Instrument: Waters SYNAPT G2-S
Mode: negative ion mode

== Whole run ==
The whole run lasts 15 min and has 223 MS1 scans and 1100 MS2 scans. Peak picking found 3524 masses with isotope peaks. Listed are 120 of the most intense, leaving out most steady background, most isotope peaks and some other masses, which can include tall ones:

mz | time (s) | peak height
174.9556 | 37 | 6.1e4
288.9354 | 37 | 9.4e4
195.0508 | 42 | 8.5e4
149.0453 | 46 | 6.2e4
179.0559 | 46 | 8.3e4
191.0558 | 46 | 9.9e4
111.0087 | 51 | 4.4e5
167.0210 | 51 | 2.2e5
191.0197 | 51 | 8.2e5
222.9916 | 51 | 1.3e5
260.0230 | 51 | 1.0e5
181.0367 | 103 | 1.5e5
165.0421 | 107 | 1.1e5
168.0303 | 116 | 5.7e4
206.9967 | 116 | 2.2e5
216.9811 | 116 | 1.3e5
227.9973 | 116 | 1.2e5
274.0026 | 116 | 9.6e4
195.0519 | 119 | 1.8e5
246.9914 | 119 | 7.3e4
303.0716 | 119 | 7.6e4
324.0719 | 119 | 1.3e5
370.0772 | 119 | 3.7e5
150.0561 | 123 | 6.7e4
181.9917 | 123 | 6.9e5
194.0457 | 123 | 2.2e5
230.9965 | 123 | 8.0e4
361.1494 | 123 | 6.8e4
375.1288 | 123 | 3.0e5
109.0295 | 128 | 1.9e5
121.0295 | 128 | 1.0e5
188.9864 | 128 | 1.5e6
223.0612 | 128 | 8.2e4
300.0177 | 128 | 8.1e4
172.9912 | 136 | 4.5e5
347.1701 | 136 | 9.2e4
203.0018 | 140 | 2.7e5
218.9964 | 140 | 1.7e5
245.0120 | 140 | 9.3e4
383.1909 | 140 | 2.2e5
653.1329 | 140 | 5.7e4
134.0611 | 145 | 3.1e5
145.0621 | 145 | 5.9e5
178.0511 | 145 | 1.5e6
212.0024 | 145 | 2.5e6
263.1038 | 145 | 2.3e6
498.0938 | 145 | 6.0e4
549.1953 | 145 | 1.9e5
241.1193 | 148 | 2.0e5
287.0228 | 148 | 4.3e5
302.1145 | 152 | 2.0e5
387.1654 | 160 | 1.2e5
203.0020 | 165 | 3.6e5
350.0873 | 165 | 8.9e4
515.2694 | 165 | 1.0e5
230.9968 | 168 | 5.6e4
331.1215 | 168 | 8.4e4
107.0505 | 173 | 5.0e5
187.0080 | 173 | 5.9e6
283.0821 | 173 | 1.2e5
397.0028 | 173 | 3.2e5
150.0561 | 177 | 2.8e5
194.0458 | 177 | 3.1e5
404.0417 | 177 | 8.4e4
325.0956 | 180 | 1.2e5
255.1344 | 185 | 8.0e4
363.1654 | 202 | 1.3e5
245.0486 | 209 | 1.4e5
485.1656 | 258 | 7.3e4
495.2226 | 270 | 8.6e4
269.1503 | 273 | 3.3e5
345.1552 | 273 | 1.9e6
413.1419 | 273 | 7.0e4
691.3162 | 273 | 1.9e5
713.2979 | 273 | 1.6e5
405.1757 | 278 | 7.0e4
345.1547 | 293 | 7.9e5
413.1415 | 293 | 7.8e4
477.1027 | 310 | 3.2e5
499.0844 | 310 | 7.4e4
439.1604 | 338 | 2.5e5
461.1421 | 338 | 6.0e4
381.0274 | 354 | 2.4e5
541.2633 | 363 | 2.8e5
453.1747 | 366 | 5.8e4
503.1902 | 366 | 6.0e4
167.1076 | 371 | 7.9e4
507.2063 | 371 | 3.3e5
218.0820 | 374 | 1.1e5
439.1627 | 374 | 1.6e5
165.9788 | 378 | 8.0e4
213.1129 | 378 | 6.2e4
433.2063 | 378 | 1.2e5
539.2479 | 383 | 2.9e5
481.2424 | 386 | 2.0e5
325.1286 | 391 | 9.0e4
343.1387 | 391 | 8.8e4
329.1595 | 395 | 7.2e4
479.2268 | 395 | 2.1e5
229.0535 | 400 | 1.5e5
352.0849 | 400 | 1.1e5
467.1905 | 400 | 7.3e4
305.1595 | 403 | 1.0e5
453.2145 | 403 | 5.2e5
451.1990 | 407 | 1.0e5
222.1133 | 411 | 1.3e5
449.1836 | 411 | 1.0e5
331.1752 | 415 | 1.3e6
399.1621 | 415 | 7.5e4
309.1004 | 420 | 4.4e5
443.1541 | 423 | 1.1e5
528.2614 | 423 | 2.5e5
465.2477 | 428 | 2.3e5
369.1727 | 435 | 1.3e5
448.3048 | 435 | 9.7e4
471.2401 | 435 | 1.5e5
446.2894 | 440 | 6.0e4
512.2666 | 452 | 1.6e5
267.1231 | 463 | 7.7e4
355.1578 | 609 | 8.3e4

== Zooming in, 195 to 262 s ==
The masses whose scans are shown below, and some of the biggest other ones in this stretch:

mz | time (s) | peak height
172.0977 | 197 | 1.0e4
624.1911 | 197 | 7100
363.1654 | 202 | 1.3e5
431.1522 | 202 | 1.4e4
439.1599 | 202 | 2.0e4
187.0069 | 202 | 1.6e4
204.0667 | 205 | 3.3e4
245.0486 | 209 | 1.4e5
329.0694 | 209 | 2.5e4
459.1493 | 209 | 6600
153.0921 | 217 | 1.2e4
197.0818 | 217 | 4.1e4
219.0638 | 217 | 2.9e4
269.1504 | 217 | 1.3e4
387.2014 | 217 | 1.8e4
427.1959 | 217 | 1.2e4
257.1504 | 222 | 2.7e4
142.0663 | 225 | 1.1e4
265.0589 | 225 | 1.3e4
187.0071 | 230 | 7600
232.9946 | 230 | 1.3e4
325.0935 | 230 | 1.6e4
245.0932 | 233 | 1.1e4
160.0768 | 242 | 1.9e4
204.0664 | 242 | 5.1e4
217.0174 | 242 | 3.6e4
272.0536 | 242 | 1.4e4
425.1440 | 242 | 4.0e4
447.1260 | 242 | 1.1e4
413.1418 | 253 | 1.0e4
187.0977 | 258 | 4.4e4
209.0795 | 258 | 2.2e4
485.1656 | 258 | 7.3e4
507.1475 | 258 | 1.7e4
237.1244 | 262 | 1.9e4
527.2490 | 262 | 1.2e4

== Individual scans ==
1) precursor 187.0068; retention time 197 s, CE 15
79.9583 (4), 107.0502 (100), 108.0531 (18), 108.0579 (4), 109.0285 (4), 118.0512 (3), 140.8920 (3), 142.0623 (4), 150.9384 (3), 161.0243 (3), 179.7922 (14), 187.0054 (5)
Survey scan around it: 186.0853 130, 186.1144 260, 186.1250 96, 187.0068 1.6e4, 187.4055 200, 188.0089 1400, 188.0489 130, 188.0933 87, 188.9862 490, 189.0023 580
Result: Likely formula C7H8O4S ([M-H]-, ion C7H7O4S-).
Assigned peaks: 187.0054 precursor; 107.0502 C7H7O- (loss of SO3)
Chance of each structure for C7H8O4S [M-H]-: (3-methylphenyl) hydrogen sulfate, Cc1cccc(OS(=O)(=O)O)c1 (0.06); p-Cresol sulfate, Cc1ccc(OS(=O)(=O)O)cc1 (0.06); none of these (0.88)

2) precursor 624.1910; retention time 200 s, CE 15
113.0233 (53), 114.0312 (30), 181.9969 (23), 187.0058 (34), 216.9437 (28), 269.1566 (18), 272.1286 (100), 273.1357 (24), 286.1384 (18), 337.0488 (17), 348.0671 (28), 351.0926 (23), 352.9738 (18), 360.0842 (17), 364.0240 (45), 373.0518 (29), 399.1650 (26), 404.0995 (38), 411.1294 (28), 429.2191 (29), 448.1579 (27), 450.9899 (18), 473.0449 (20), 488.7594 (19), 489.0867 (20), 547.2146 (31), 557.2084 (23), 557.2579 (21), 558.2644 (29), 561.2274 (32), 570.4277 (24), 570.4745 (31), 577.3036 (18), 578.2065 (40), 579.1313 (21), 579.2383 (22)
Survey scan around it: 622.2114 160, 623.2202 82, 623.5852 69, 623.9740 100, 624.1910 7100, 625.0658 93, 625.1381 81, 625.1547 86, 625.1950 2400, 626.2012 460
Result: Neutral losses: C2H7N to 579.1313, C6H8O6 to 448.1579. Tentative formulas, best first: C32H36NO8P2- 0.13. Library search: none.

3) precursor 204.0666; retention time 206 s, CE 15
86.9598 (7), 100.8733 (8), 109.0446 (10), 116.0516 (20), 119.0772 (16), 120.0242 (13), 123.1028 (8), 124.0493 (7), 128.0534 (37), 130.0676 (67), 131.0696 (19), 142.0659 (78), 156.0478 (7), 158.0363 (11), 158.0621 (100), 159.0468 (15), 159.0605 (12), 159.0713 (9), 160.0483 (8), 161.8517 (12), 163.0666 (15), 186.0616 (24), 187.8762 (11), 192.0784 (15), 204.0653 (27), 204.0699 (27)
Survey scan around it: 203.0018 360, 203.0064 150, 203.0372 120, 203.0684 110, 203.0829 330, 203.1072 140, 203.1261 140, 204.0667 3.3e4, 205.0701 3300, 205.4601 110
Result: Composition C11H10NO3-; not identified further.
Assigned peaks: 204.0653 precursor; 158.0621 C10H8NO- (loss of CH2O2); 142.0659 C10H8N- (loss of CH2O3); 130.0676 C9H8N- (loss of C2H2O3); 116.0516 C8H6N- (loss of C3H4O3)

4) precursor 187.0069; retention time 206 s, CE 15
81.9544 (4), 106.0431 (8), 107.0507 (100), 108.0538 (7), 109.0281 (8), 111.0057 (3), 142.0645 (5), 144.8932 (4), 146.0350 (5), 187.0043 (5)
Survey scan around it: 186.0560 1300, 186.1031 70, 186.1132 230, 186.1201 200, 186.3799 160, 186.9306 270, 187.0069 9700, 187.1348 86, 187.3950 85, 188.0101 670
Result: Likely formula C7H8O4S ([M-H]-, ion C7H7O4S-). A better scan would help confirm this.
Assigned peaks: 107.0507 C7H7O- (loss of SO3)
Chance of each structure for C7H8O4S [M-H]-: p-Cresol sulfate, Cc1ccc(OS(=O)(=O)O)cc1 (0.21); o-cresol sulfate, Cc1ccccc1OS(=O)(=O)O (0.05); none of these (0.74)

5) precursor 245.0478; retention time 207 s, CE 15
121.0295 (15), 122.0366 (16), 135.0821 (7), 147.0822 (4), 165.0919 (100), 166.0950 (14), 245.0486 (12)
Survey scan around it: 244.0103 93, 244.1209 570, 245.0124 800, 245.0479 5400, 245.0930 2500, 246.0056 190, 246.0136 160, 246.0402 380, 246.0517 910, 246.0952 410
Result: Likely formula C10H14O5S ([M-H]-, ion C10H13O5S-).
Assigned peaks: 245.0486 precursor; 165.0919 C10H13O2- (loss of SO3); 147.0822 C10H11O- (loss of H2O4S); 135.0821 C9H11O-; 121.0295 C7H5O2-
Chance of each structure for C10H14O5S [M-H]-: CC(C)c1ccc(CO)cc1OS(=O)(=O)O (in silico) (0.14); none of these (0.86)

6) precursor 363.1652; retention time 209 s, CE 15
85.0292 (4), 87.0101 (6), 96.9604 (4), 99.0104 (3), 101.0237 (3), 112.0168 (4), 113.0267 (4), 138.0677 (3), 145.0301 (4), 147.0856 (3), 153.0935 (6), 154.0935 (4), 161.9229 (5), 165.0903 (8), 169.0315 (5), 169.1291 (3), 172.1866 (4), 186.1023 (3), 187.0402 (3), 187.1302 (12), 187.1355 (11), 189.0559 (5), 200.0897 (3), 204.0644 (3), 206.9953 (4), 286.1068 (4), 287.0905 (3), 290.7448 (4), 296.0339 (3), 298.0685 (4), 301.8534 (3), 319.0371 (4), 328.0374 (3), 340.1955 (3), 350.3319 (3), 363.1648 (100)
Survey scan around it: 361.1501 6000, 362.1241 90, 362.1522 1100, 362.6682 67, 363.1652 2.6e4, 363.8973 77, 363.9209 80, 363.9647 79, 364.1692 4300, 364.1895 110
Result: Composition C16H27O9-; not identified further. A better scan would help confirm this.

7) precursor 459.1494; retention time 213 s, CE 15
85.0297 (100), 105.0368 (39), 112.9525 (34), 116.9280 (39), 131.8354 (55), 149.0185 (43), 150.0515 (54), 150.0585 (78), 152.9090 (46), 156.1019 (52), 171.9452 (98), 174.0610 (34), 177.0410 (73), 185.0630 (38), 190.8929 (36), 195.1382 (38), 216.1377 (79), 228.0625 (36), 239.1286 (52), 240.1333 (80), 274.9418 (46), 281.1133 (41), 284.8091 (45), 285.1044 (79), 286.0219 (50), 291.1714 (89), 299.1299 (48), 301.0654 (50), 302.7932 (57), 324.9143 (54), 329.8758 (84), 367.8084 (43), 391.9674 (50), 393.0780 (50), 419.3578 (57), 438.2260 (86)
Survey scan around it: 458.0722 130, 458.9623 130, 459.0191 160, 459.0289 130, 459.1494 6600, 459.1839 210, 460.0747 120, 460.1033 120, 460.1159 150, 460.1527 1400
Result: Best ion formula, uncertain: C20H27O12-. A better scan would help confirm this. Some main peaks are unassigned, so the spectrum may be mixed.

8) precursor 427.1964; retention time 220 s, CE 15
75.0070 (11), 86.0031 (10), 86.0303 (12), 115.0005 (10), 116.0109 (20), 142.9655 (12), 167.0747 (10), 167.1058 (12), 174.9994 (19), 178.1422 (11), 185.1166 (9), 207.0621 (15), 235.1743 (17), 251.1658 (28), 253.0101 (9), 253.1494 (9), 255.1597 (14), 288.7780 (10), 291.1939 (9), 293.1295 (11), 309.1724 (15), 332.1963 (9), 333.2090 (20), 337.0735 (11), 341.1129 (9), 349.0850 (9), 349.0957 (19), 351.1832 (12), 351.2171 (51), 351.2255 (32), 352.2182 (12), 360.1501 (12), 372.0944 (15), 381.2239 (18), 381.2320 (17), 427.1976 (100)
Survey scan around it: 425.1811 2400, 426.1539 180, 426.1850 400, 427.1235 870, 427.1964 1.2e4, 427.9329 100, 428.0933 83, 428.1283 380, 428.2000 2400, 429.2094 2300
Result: Best ion formula, uncertain: C21H31O9-. Another ion of the same compound would help confirm this.

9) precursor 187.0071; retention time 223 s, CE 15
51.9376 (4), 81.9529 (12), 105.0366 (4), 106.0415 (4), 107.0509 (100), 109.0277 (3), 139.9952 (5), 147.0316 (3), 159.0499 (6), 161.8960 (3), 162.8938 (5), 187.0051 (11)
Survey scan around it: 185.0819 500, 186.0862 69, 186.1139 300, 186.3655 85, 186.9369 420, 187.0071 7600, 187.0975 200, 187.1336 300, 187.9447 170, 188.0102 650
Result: [M-H]- of C7H8O4S; best candidate, uncertain: p-Cresol sulfate, Cc1ccc(OS(=O)(=O)O)cc1. A better scan would help confirm this.
Assigned peaks: 187.0051 precursor; 107.0509 C7H7O- (loss of SO3)
Chance of each structure for C7H8O4S [M-H]-: p-Cresol sulfate, Cc1ccc(OS(=O)(=O)O)cc1 (0.57); o-cresol sulfate, Cc1ccccc1OS(=O)(=O)O (0.07); (3-methylphenyl) hydrogen sulfate, Cc1cccc(OS(=O)(=O)O)c1 (0.03); none of these (0.33)

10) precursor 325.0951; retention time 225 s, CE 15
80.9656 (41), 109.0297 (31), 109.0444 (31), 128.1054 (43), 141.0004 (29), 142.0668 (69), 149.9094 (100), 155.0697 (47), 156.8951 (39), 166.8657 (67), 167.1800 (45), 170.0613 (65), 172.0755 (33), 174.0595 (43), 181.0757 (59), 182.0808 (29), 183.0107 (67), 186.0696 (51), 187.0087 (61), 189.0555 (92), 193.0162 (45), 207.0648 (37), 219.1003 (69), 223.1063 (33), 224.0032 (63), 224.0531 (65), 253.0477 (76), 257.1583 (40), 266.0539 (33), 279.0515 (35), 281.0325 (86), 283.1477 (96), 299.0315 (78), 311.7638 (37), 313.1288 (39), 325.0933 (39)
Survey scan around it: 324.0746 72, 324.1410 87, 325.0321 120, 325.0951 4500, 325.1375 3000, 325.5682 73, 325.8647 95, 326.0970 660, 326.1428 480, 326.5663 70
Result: Composition C15H17O8-; not identified further. A better scan would help confirm this. Some main peaks are unassigned, so the spectrum may be mixed.

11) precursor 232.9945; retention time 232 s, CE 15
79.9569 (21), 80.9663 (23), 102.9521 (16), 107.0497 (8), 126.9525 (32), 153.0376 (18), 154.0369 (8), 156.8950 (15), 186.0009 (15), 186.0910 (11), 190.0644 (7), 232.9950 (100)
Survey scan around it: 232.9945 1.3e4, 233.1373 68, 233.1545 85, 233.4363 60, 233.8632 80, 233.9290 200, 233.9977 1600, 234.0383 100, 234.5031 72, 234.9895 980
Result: Neutral losses: SO3 to 153.0376. Tentative formulas, best first: C8H9O4S2- 0.88. If right, neutral C8H10O4S2, [M-H]-. If C8H9O4S2-: peaks explained: 153.0376 C8H9OS-, 126.9525 CH3O3S2-, 107.0497 C7H7O-, 80.9663 HO3S-. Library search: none.

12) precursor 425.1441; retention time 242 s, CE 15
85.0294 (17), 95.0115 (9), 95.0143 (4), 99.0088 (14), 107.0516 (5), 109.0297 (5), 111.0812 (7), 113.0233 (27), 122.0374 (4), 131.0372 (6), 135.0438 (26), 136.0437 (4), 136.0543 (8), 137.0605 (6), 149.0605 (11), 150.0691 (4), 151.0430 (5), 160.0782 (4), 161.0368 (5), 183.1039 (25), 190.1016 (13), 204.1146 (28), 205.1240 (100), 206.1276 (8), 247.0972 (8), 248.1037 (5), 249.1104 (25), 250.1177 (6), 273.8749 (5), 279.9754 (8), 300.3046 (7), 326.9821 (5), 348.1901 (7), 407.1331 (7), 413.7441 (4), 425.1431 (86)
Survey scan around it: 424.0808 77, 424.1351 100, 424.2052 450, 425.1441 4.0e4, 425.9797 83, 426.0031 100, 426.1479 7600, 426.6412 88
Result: Likely formula C20H26O10 ([M-H]-, ion C20H25O10-).
Assigned peaks: 425.1431 precursor; 407.1331 C20H23O9- (loss of H2O); 247.0972 C14H15O4-; 205.1240 C13H17O2-; 183.1039 C10H15O3-; 149.0605 C9H9O2-; 137.0605 C8H9O2-; 113.0233 C5H5O3-; 111.0812 C7H11O-; 109.0297 C6H5O2-; 107.0516 C7H7O-; 99.0088 C4H3O3-; 95.0143 C5H3O2-; 85.0294 C4H5O2-
Chance of each structure for C20H26O10 [M-H]-: delta-CEHC glucuronide, Cc1cc(OC2OC(C(=O)O)C(O)C(O)C2O)cc2c1OC(C)(CCC(=O)O)CC2 (0.43); CC(=CCC(=O)O)CCc1cc(O)c(C)cc1OC1OC(C(=O)O)C(O)C(O)C1O (in silico) (0.04); none of these (0.53)

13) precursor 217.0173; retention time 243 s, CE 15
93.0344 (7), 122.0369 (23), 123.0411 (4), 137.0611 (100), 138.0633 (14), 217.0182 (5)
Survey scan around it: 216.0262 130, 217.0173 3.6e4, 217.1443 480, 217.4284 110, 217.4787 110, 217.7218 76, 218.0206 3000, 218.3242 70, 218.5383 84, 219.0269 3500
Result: Likely formula C8H10O5S ([M-H]-, ion C8H9O5S-). Likely class: Organic sulfuric acids and derivatives.
Assigned peaks: 217.0182 precursor; 137.0611 C8H9O2- (loss of SO3); 93.0344 C6H5O-
Chance of each structure for C8H10O5S [M-H]-: (5-ethyl-2-hydroxyphenyl)oxidanesulfonic acid, CCc1ccc(O)c(OS(=O)(=O)O)c1 (0.18); 2-methoxy-4-methylphenol sulfate, COc1cc(C)ccc1OS(=O)(=O)O (0.06); (4-ethyl-2-hydroxyphenyl) hydrogen sulfate, CCc1ccc(OS(=O)(=O)O)c(O)c1 (in silico) (0.04); none of these (0.72)

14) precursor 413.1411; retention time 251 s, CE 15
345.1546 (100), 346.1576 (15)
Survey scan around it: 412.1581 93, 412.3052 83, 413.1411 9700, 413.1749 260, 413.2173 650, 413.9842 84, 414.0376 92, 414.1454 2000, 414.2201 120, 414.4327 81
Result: Composition C17H26NaO10-; not identified further. Another ion of the same compound would help confirm this.

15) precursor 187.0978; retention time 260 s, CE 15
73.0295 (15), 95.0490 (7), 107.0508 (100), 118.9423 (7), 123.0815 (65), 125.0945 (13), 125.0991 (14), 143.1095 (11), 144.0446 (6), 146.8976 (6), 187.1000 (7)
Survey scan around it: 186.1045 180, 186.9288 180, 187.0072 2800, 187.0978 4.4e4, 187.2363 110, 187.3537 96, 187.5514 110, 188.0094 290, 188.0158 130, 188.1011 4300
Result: Composition C9H15O4-; not identified further.
Assigned peaks: 123.0815 C8H11O- (loss of CH2O2 + H2O); 107.0508 C7H7O-; 95.0490 C6H7O- (loss of C3H8O3); 73.0295 C3H5O2-
Chance of each structure for C9H16O4 [M-H]-: 2,3,5-trimethylhexanedioic acid, CC(CC(C)C(C)C(=O)O)C(=O)O (0.29); Azelaic acid, O=C(O)CCCCCCCC(=O)O (0.16); 2,3-dimethylheptanedioic acid, CC(CCCC(=O)O)C(C)C(=O)O (0.07); 2,4-Dimethylpimelic acid, CC(CCC(=O)O)CC(C)C(=O)O (0.05); 2,6-dimethylheptanedioic acid, CC(CCCC(C)C(=O)O)C(=O)O (0.04); none of these (0.39)

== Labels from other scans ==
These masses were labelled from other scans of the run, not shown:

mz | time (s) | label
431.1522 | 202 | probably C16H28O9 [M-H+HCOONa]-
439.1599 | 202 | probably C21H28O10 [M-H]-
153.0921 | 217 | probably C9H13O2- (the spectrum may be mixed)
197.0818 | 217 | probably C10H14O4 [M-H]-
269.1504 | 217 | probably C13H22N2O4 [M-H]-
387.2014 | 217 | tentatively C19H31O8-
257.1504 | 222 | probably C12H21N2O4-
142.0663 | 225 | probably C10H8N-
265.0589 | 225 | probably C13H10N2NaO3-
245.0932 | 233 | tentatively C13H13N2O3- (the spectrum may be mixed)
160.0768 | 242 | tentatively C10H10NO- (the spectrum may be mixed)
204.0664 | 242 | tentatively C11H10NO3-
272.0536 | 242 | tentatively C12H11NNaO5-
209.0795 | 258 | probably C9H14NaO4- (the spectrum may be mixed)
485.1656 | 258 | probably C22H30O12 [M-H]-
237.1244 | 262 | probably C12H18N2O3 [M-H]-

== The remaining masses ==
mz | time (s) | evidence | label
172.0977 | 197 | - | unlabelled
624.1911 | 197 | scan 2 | unlabelled
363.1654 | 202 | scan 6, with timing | probably [M-H]- of the molecule that gives 431.1522 (C16H28O9)
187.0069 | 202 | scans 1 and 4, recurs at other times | probably C7H8O4S [M-H]- (perhaps background, or a peak's tail)
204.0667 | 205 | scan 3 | C11H10NO3-
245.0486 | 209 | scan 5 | probably C10H14O5S [M-H]-
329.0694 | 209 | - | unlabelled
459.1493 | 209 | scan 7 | tentatively C20H27O12- (the spectrum may be mixed)
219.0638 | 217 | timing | probably [M+Na-2H]- of the molecule that gives 197.0818 (C10H14O4)
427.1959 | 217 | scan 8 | tentatively C21H31O9-
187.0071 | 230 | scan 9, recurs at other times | tentatively p-Cresol sulfate, C7H8O4S [M-H]- (perhaps background, or a peak's tail)
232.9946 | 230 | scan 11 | unlabelled
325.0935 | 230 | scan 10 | probably C15H17O8- (the spectrum may be mixed)
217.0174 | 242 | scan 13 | probably C8H10O5S [M-H]-
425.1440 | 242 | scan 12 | probably C20H26O10 [M-H]-
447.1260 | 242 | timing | probably [M+Na-2H]- of the molecule that gives 425.1440 (C20H26O10)
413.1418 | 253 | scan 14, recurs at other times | probably C17H26NaO10- (perhaps background, or a peak's tail)
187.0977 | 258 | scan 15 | C9H15O4-
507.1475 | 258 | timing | probably [M+Na-2H]- of the molecule that gives 485.1656 (C22H30O12)
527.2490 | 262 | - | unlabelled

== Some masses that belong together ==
- At 202 s, 2 masses probably come from one molecule, C16H28O9: 431.1522 [M-H+HCOONa]- and 363.1654 [M-H]-.
- At 217 s, 2 masses probably come from one molecule, C10H14O4: 197.0818 [M-H]- and 219.0638 [M+Na-2H]-.
- At 242 s, 2 masses probably come from one molecule, C20H26O10: 425.1440 [M-H]- and 447.1260 [M+Na-2H]-.
- At 258 s, 2 masses probably come from one molecule, C22H30O12: 485.1656 [M-H]- and 507.1475 [M+Na-2H]-.